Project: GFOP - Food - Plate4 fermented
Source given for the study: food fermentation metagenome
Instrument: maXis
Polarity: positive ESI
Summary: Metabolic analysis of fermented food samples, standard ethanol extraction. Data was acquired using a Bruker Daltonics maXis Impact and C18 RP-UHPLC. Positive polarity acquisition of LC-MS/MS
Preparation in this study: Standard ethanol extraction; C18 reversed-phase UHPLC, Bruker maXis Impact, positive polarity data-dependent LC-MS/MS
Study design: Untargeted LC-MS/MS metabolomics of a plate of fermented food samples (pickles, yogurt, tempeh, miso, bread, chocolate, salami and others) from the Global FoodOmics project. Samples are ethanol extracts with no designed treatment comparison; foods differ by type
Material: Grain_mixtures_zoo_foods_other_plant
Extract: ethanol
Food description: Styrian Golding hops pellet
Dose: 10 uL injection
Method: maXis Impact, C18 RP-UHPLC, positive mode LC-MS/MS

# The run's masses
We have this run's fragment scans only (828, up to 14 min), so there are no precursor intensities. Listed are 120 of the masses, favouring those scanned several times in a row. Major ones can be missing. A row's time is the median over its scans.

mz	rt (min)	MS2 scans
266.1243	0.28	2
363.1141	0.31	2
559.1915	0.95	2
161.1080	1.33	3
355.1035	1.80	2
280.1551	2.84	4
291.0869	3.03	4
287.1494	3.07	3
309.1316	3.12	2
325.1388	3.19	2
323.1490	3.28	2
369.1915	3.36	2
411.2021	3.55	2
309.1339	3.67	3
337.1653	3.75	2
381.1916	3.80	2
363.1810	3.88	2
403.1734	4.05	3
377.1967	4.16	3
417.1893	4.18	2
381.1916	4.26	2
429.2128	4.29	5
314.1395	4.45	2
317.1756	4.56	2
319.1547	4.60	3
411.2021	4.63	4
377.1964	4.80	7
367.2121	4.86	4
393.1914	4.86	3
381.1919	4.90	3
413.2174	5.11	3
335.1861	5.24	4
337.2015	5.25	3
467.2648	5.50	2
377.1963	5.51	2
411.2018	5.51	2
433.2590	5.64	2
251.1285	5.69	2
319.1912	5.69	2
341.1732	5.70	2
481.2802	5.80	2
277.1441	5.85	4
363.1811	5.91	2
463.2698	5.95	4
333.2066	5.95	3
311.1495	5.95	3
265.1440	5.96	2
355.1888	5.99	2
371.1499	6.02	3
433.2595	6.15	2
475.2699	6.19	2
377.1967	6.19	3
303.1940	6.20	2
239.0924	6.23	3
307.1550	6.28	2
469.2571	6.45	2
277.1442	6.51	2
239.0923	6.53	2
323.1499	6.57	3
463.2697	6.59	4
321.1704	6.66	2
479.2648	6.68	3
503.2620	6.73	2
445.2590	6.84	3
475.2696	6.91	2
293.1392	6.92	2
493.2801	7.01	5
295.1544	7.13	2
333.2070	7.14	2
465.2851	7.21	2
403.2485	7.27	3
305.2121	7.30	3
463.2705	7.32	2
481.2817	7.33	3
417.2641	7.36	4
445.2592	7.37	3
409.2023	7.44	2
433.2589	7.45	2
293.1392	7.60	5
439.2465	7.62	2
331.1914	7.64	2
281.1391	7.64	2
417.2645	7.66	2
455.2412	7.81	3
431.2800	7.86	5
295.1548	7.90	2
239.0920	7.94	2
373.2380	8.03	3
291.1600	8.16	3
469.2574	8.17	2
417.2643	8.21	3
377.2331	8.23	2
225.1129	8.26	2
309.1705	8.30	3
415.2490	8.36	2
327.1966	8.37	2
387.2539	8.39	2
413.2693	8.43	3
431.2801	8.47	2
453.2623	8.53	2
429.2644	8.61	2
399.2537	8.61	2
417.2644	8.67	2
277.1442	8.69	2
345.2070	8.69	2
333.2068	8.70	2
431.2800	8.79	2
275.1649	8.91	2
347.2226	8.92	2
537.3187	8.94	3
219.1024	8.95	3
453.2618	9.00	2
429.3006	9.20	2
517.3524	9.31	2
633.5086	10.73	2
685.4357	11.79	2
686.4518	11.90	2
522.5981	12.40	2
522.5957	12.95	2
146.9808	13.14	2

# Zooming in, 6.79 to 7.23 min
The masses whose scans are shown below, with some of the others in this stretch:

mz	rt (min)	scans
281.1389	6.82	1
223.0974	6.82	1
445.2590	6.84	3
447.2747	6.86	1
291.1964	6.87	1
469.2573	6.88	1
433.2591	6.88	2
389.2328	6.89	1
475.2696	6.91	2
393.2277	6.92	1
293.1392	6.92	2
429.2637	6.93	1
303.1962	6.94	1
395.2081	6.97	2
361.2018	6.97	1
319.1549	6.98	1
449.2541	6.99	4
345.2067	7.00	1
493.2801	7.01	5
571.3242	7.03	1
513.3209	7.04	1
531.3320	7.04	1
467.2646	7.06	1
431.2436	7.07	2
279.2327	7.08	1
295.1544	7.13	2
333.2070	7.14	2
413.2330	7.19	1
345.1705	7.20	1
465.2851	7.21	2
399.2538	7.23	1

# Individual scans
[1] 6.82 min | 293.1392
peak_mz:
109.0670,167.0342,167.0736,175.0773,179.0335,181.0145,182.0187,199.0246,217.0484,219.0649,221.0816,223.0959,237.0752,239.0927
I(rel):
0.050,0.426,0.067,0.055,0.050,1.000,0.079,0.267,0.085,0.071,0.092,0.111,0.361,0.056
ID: Tentative composition C16H21O5+. Estimated probability 0.61.
Peaks: m/z 167.0342 C8H7O4+ | m/z 181.0145 C8H5O5+ | m/z 221.0816 C12H13O4+ | m/z 239.0927 C12H15O5+

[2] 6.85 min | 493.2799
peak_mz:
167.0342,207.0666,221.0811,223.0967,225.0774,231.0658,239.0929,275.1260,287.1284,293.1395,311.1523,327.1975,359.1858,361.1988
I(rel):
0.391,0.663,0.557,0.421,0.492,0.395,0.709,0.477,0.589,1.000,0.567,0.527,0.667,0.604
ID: Tentative composition C27H41O8+. Estimated probability 0.63.
Peaks: m/z 167.0342 C8H7O4+ | m/z 207.0666 C11H11O4+ | m/z 221.0811 C12H13O4+ | m/z 223.0967 C12H15O4+ | m/z 225.0774 C11H13O5+ | m/z 231.0658 C13H11O4+ | m/z 239.0929 C12H15O5+ | m/z 287.1284 C17H19O4+ | m/z 293.1395 C16H21O5+ | m/z 327.1975 C21H27O3+ | m/z 359.1858 C21H27O5+

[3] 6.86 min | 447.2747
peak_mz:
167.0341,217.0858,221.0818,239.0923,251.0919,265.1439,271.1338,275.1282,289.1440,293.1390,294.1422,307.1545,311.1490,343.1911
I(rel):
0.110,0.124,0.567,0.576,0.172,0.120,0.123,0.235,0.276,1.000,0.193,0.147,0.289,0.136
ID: Likely formula C26H38O6 ([M+H]+, ion C26H39O6+). Estimated probability 0.82.
Peaks: m/z 167.0341 C8H7O4+ | m/z 221.0818 C12H13O4+ | m/z 239.0923 C12H15O5+ | m/z 251.0919 C13H15O5+ | m/z 265.1439 C15H21O4+ | m/z 271.1338 C17H19O3+ | m/z 275.1282 C16H19O4+ | m/z 289.1440 C17H21O4+ | m/z 293.1390 C16H21O5+ | m/z 307.1545 C17H23O5+ | m/z 311.1490 C16H23O6+ | m/z 343.1911 C21H27O4+

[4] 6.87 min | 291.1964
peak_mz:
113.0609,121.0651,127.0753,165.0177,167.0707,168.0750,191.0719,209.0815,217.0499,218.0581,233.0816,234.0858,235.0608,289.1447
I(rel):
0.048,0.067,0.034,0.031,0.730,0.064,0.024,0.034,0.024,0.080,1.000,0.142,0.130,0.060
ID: Likely formula C18H26O3 ([M+H]+, ion C18H27O3+). Much of the strong signal is not assigned to this ion.

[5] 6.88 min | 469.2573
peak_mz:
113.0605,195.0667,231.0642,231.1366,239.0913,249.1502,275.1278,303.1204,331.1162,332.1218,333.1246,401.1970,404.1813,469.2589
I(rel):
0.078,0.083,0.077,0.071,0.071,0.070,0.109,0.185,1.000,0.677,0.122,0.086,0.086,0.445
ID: Tentative composition C26H38NaO6+. Estimated probability 0.86.
Peaks: m/z 113.0605 C6H9O2+ | m/z 195.0667 C10H11O4+ | m/z 231.0642 C11H12NaO4+ | m/z 231.1366 C13H20NaO2+ | m/z 249.1502 C15H21O3+ | m/z 303.1204 C15H20NaO5+ | m/z 331.1162 C16H20NaO6+ | m/z 469.2589 C26H38NaO6+ (precursor)

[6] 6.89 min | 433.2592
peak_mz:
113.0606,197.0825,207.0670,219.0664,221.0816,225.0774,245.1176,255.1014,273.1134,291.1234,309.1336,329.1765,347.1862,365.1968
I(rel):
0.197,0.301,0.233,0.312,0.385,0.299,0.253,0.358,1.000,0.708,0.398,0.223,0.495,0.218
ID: Likely formula C25H36O6 ([M+H]+, ion C25H37O6+). Estimated probability 0.94.
Peaks: m/z 113.0606 C6H9O2+ | m/z 197.0825 C10H13O4+ | m/z 207.0670 C11H11O4+ | m/z 219.0664 C12H11O4+ | m/z 221.0816 C12H13O4+ | m/z 225.0774 C11H13O5+ | m/z 245.1176 C15H17O3+ | m/z 273.1134 C16H17O4+ | m/z 291.1234 C16H19O5+ | m/z 309.1336 C16H21O6+ | m/z 329.1765 C20H25O4+ | m/z 347.1862 C20H27O5+ | m/z 365.1968 C20H29O6+

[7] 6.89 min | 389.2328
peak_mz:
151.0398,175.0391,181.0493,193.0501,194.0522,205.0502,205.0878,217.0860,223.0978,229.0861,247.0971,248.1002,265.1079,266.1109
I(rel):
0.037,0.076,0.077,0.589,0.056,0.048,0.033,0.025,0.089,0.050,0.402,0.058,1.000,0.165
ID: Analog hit: a known compound | CCC(C)C(=O)C1C(=O)C(C)=C2OC(C(C)(O)CCC=C(C)C)CC2(CC=C(C)C)C1=O | [M+H]+ | delta -56.0626 | -C4H8. Formula C23H32O5, [M+H]+. The scaffold is a hypothesis.
Peaks: m/z 175.0391 C10H7O3+ | m/z 193.0501 C10H9O4+ | m/z 217.0860 C13H13O3+ | m/z 223.0978 C12H15O4+ | m/z 247.0971 C14H15O4+ | m/z 265.1079 C14H17O5+

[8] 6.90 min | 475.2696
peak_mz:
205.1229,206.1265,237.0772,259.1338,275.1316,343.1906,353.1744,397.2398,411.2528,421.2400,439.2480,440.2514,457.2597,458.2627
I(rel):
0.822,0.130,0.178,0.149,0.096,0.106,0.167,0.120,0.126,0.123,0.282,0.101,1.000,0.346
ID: Tentative composition C27H39O7+. Estimated probability 0.89.
Peaks: m/z 205.1229 C13H17O2+ | m/z 237.0772 C12H13O5+ | m/z 259.1338 C16H19O3+ | m/z 343.1906 C21H27O4+ | m/z 397.2398 C25H33O4+ | m/z 411.2528 C26H35O4+ | m/z 421.2400 C27H33O4+ | m/z 439.2480 C27H35O5+ | m/z 457.2597 C27H37O6+

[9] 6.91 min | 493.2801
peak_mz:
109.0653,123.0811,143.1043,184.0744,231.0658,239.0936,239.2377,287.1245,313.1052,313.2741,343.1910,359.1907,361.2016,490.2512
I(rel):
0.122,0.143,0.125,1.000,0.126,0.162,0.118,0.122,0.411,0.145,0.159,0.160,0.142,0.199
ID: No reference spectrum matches. No formula scored well. Low-mass fragments fit 123.0811 C8H11O+.

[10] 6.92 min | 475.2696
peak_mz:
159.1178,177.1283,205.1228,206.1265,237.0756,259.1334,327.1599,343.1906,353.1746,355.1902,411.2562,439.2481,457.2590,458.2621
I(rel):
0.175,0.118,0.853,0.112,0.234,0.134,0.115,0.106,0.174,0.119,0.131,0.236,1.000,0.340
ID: Tentative composition C27H39O7+. Estimated probability 0.89.
Peaks: m/z 159.1178 C12H15+ | m/z 177.1283 C12H17O+ | m/z 205.1228 C13H17O2+ | m/z 259.1334 C16H19O3+ | m/z 327.1599 C20H23O4+ | m/z 343.1906 C21H27O4+ | m/z 411.2562 C26H35O4+ | m/z 439.2481 C27H35O5+ | m/z 457.2590 C27H37O6+

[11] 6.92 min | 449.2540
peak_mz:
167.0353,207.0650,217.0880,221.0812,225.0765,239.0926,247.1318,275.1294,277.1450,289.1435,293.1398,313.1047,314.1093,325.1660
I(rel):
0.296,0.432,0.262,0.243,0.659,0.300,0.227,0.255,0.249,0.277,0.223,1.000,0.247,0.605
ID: Tentative composition C25H37O7+. Estimated probability 0.63.
Peaks: m/z 167.0353 C8H7O4+ | m/z 217.0880 C13H13O3+ | m/z 221.0812 C12H13O4+ | m/z 225.0765 C11H13O5+ | m/z 239.0926 C12H15O5+ | m/z 275.1294 C16H19O4+ | m/z 277.1450 C16H21O4+ | m/z 289.1435 C17H21O4+ | m/z 293.1398 C16H21O5+ | m/z 325.1660 C17H25O6+

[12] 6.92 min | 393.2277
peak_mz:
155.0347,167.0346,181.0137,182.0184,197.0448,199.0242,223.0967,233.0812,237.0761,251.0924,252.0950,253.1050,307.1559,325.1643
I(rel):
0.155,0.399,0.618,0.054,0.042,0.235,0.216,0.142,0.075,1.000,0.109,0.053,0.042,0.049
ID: Likely formula C22H32O6 ([M+H]+, ion C22H33O6+). Estimated probability 0.99.
Peaks: m/z 155.0347 C7H7O4+ | m/z 167.0346 C8H7O4+ | m/z 181.0137 C8H5O5+ | m/z 197.0448 C9H9O5+ | m/z 199.0242 C8H7O6+ | m/z 223.0967 C12H15O4+ | m/z 233.0812 C13H13O4+ | m/z 237.0761 C12H13O5+ | m/z 251.0924 C13H15O5+ | m/z 307.1559 C17H23O5+

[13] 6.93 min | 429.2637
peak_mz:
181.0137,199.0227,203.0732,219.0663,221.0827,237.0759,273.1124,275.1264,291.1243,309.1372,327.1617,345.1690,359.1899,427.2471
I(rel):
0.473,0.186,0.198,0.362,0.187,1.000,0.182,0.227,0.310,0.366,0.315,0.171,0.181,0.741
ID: Tentative composition C26H37O5+. Estimated probability 0.58.
Peaks: m/z 181.0137 C8H5O5+ | m/z 219.0663 C12H11O4+ | m/z 221.0827 C12H13O4+ | m/z 237.0759 C12H13O5+ | m/z 273.1124 C16H17O4+ | m/z 291.1243 C16H19O5+ | m/z 327.1617 C20H23O4+

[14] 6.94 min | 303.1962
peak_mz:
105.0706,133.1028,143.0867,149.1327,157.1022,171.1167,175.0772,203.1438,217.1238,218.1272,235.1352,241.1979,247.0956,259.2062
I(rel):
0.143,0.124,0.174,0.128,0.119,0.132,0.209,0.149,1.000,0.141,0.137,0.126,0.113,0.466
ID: Ion formula C19H27O3+; adduct and structure open. Estimated probability 1.00.
Ranked candidates for C19H26O3 [M+H]+: 19-hydroxyandrost-4-ene-3,17-dione, CC12CCC3C(CCC4=CC(=O)CCC43CO)C1CCC2=O (32%) | CC(C)c1cc(COC2CCCC2)cc2c1CC(=O)OC2C (5%) | not listed (63%)
Peaks: m/z 105.0706 C8H9+ | m/z 133.1028 C10H13+ | m/z 143.0867 C11H11+ | m/z 149.1327 C11H17+ | m/z 157.1022 C12H13+ | m/z 171.1167 C13H15+ | m/z 203.1438 C14H19O+ | m/z 217.1238 C14H17O2+ | m/z 235.1352 C14H19O3+ | m/z 259.2062 C18H27O+

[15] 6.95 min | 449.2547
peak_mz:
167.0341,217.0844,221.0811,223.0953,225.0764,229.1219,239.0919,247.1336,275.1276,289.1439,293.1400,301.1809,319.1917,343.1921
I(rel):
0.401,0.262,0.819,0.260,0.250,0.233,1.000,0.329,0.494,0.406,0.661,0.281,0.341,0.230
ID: Ion formula C25H37O7+; adduct and structure open. Estimated probability 0.91.
Peaks: m/z 167.0341 C8H7O4+ | m/z 221.0811 C12H13O4+ | m/z 225.0764 C11H13O5+ | m/z 239.0919 C12H15O5+ | m/z 247.1336 C15H19O3+ | m/z 289.1439 C17H21O4+ | m/z 293.1400 C16H21O5+ | m/z 301.1809 C19H25O3+ | m/z 319.1917 C19H27O4+ | m/z 343.1921 C21H27O4+

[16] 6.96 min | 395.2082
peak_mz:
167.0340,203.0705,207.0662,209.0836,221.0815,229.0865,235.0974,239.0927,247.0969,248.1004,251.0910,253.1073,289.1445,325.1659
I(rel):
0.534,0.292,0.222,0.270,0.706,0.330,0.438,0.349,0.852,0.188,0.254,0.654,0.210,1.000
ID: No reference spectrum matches. No formula scored well.

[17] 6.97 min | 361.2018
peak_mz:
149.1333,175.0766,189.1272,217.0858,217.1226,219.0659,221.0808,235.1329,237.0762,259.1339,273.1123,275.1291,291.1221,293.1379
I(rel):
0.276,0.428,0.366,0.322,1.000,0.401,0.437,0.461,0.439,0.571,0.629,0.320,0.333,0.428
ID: Ion formula C21H29O5+; adduct and structure open. Estimated probability 0.99.
Peaks: m/z 149.1333 C11H17+ | m/z 175.0766 C11H11O2+ | m/z 217.0858 C13H13O3+ | m/z 217.1226 C14H17O2+ | m/z 219.0659 C12H11O4+ | m/z 221.0808 C12H13O4+ | m/z 235.1329 C14H19O3+ | m/z 237.0762 C12H13O5+ | m/z 259.1339 C16H19O3+ | m/z 273.1123 C16H17O4+ | m/z 275.1291 C16H19O4+

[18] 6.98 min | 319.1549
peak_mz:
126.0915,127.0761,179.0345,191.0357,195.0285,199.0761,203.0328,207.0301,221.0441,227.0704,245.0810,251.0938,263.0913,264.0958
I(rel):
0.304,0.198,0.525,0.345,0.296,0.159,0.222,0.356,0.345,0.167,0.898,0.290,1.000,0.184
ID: Ion formula C18H23O5+; adduct and structure open. Estimated probability 0.94.
Peaks: m/z 127.0761 C7H11O2+ | m/z 179.0345 C9H7O4+ | m/z 191.0357 C10H7O4+ | m/z 199.0761 C13H11O2+ | m/z 207.0301 C10H7O5+ | m/z 245.0810 C14H13O4+ | m/z 251.0938 C13H15O5+

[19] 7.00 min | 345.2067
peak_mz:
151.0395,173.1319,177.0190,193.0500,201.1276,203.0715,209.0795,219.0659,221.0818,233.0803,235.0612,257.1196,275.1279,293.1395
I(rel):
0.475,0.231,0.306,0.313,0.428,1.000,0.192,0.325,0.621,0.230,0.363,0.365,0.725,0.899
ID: Likely formula C21H28O4 ([M+H]+, ion C21H29O4+). Estimated probability 0.73.
Peaks: m/z 151.0395 C8H7O3+ | m/z 177.0190 C9H5O4+ | m/z 193.0500 C10H9O4+ | m/z 201.1276 C14H17O+ | m/z 203.0715 C12H11O3+ | m/z 219.0659 C12H11O4+ | m/z 221.0818 C12H13O4+ | m/z 257.1196 C16H17O3+ | m/z 275.1279 C16H19O4+

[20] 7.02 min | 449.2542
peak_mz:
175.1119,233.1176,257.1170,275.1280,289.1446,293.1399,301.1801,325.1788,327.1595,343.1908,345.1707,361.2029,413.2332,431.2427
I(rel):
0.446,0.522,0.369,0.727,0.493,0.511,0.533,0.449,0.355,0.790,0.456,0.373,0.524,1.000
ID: Likely formula C25H36O7 ([M+H]+, ion C25H37O7+). Estimated probability 0.95.
Peaks: m/z 175.1119 C12H15O+ | m/z 233.1176 C14H17O3+ | m/z 275.1280 C16H19O4+ | m/z 289.1446 C17H21O4+ | m/z 293.1399 C16H21O5+ | m/z 301.1801 C19H25O3+ | m/z 343.1908 C21H27O4+ | m/z 345.1707 C20H25O5+ | m/z 361.2029 C21H29O5+ | m/z 413.2332 C25H33O5+ | m/z 431.2427 C25H35O6+

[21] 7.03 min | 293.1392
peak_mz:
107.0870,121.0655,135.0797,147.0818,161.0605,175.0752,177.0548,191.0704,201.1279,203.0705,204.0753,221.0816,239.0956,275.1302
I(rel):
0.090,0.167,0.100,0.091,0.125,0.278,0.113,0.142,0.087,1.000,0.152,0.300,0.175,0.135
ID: Likely formula C16H20O5 ([M+H]+, ion C16H21O5+). Estimated probability 0.81.
Peaks: m/z 107.0870 C8H11+ | m/z 121.0655 C8H9O+ | m/z 147.0818 C10H11O+ | m/z 161.0605 C10H9O2+ | m/z 177.0548 C10H9O3+ | m/z 191.0704 C11H11O3+ | m/z 201.1279 C14H17O+ | m/z 203.0705 C12H11O3+ | m/z 221.0816 C12H13O4+ | m/z 275.1302 C16H19O4+

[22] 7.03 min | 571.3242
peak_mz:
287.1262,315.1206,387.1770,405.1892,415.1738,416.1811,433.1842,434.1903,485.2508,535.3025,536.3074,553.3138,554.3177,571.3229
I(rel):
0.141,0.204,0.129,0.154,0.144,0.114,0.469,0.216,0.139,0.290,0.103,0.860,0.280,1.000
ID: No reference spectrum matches. Tentative formulas, best first: C28H47N2O10+, score 0.76. Under C28H47N2O10+: peaks explained: 553.3138 C28H45N2O9+, 535.3025 C28H43N2O8+, 485.2508 C23H37N2O9+, 433.1842 C18H29N2O10+, 415.1738 C18H27N2O9+, 405.1892 C17H29N2O9+, 387.1770 C17H27N2O8+, 315.1206 C13H19N2O7+, 287.1262 C12H19N2O6+. Precursor loses H2O to 553.3138, 2 H2O to 535.3025.

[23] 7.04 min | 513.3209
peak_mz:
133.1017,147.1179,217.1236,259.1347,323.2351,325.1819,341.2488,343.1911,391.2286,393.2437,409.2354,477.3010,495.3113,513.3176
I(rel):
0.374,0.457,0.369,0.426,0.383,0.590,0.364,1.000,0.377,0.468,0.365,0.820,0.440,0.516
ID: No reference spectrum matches. Tentative formulas, best first: C29H46NaO6+, score 0.21. Precursor loses H2O to 495.3113, 2 H2O to 477.3010. Low-mass fragments fit 147.1179 C11H15+, 133.1017 C10H13+.

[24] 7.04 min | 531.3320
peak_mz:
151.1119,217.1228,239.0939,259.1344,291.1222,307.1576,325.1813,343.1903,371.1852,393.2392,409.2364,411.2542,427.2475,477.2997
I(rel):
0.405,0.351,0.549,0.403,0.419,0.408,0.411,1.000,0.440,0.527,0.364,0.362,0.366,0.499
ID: Tentative composition C31H47O7+. Estimated probability 0.51.
Peaks: m/z 151.1119 C10H15O+ | m/z 217.1228 C14H17O2+ | m/z 259.1344 C16H19O3+ | m/z 325.1813 C21H25O3+ | m/z 343.1903 C21H27O4+ | m/z 371.1852 C22H27O5+ | m/z 411.2542 C26H35O4+ | m/z 477.2997 C31H41O4+

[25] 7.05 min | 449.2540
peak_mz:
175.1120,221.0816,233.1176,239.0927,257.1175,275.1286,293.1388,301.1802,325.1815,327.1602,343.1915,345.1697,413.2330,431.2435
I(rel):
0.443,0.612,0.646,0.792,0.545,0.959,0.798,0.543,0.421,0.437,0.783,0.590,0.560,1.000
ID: Likely formula C25H36O7 ([M+H]+, ion C25H37O7+). Estimated probability 0.92.
Peaks: m/z 175.1120 C12H15O+ | m/z 221.0816 C12H13O4+ | m/z 233.1176 C14H17O3+ | m/z 239.0927 C12H15O5+ | m/z 257.1175 C16H17O3+ | m/z 275.1286 C16H19O4+ | m/z 293.1388 C16H21O5+ | m/z 301.1802 C19H25O3+ | m/z 343.1915 C21H27O4+ | m/z 345.1697 C20H25O5+ | m/z 413.2330 C25H33O5+ | m/z 431.2435 C25H35O6+

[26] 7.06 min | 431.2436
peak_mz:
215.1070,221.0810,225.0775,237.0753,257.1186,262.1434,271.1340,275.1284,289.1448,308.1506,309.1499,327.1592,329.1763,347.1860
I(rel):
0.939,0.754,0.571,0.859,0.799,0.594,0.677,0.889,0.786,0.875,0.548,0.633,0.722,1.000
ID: Tentative composition C25H35O6+. Estimated probability 0.86.
Peaks: m/z 215.1070 C14H15O2+ | m/z 221.0810 C12H13O4+ | m/z 225.0775 C11H13O5+ | m/z 257.1186 C16H17O3+ | m/z 271.1340 C17H19O3+ | m/z 275.1284 C16H19O4+ | m/z 289.1448 C17H21O4+ | m/z 327.1592 C20H23O4+ | m/z 329.1763 C20H25O4+ | m/z 347.1860 C20H27O5+

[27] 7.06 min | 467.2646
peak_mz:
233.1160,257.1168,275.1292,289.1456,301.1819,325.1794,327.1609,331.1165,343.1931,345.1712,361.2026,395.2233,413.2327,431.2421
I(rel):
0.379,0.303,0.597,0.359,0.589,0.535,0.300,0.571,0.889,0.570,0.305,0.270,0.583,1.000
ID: Ion formula C25H39O8+; adduct and structure open. This ion alone may not settle the call.

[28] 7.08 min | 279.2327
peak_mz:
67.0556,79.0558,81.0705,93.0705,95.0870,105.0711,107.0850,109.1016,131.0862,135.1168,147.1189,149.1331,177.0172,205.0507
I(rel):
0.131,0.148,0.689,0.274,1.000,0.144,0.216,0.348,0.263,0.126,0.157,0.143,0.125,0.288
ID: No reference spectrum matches. No formula scored well. Low-mass fragments fit 149.1331 C11H17+, 135.1168 C10H15+, 109.1016 C8H13+, 105.0711 C8H9+, 93.0705 C7H9+, 81.0705 C6H9+.

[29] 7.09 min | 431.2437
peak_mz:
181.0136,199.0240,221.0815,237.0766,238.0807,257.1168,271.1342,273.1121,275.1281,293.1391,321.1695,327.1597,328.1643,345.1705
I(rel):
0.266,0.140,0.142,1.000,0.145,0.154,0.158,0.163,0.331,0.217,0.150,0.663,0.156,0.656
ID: Tentative composition C25H35O6+. Estimated probability 0.88.
Peaks: m/z 181.0136 C8H5O5+ | m/z 199.0240 C8H7O6+ | m/z 221.0815 C12H13O4+ | m/z 237.0766 C12H13O5+ | m/z 271.1342 C17H19O3+ | m/z 273.1121 C16H17O4+ | m/z 275.1281 C16H19O4+ | m/z 293.1391 C16H21O5+ | m/z 321.1695 C18H25O5+ | m/z 327.1597 C20H23O4+ | m/z 345.1705 C20H25O5+

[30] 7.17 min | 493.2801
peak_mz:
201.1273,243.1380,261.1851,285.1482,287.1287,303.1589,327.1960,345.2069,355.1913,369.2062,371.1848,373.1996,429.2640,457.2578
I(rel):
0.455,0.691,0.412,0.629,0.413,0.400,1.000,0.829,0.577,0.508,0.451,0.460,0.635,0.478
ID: Likely formula C27H40O8 ([M+H]+, ion C27H41O8+). Estimated probability 0.92.
Peaks: m/z 243.1380 C16H19O2+ | m/z 261.1851 C17H25O2+ | m/z 287.1287 C17H19O4+ | m/z 327.1960 C21H27O3+ | m/z 345.2069 C21H29O4+ | m/z 429.2640 C26H37O5+

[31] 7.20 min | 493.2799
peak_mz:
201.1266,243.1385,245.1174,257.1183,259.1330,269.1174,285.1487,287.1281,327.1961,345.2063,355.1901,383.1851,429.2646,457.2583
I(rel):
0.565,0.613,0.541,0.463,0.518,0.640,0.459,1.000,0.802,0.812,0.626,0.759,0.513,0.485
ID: Likely formula C27H40O8 ([M+H]+, ion C27H41O8+). Estimated probability 0.91.
Peaks: m/z 243.1385 C16H19O2+ | m/z 245.1174 C15H17O3+ | m/z 257.1183 C16H17O3+ | m/z 259.1330 C16H19O3+ | m/z 269.1174 C17H17O3+ | m/z 285.1487 C18H21O3+ | m/z 287.1281 C17H19O4+ | m/z 327.1961 C21H27O3+ | m/z 345.2063 C21H29O4+ | m/z 429.2646 C26H37O5+ | m/z 457.2583 C27H37O6+

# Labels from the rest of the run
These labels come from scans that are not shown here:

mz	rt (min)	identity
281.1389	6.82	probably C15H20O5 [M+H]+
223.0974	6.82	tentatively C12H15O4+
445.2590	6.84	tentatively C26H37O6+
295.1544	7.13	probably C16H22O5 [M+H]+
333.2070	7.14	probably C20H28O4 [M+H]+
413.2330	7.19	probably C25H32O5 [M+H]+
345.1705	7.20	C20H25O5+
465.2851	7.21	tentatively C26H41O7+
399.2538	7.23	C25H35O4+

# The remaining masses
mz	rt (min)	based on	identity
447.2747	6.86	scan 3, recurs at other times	probably C26H38O6 [M+H]+ (perhaps background, or a peak's tail)
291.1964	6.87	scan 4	probably C18H26O3 [M+H]+ (the spectrum may be mixed)
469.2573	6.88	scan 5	tentatively C26H38NaO6+
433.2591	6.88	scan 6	probably C25H36O6 [M+H]+
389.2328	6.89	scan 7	probably C23H32O5 [M+H]+
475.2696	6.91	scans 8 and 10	tentatively C27H39O7+
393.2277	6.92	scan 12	probably C22H32O6 [M+H]+
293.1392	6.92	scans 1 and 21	probably C16H20O5 [M+H]+
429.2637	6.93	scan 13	tentatively C26H37O5+
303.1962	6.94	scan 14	C19H27O3+
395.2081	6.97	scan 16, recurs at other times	not assigned (perhaps background, or a peak's tail)
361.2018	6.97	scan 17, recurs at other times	C21H29O5+ (perhaps background, or a peak's tail)
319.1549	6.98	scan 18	C18H23O5+
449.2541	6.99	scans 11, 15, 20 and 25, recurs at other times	probably C25H36O7 [M+H]+ (perhaps background, or a peak's tail)
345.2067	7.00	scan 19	probably C21H28O4 [M+H]+
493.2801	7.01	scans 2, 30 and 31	probably C27H40O8 [M+H]+
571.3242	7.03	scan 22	not assigned
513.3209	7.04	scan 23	not assigned
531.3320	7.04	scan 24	tentatively C31H47O7+
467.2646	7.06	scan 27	probably C25H39O8+
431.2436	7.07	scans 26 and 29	tentatively C25H35O6+
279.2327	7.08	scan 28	not assigned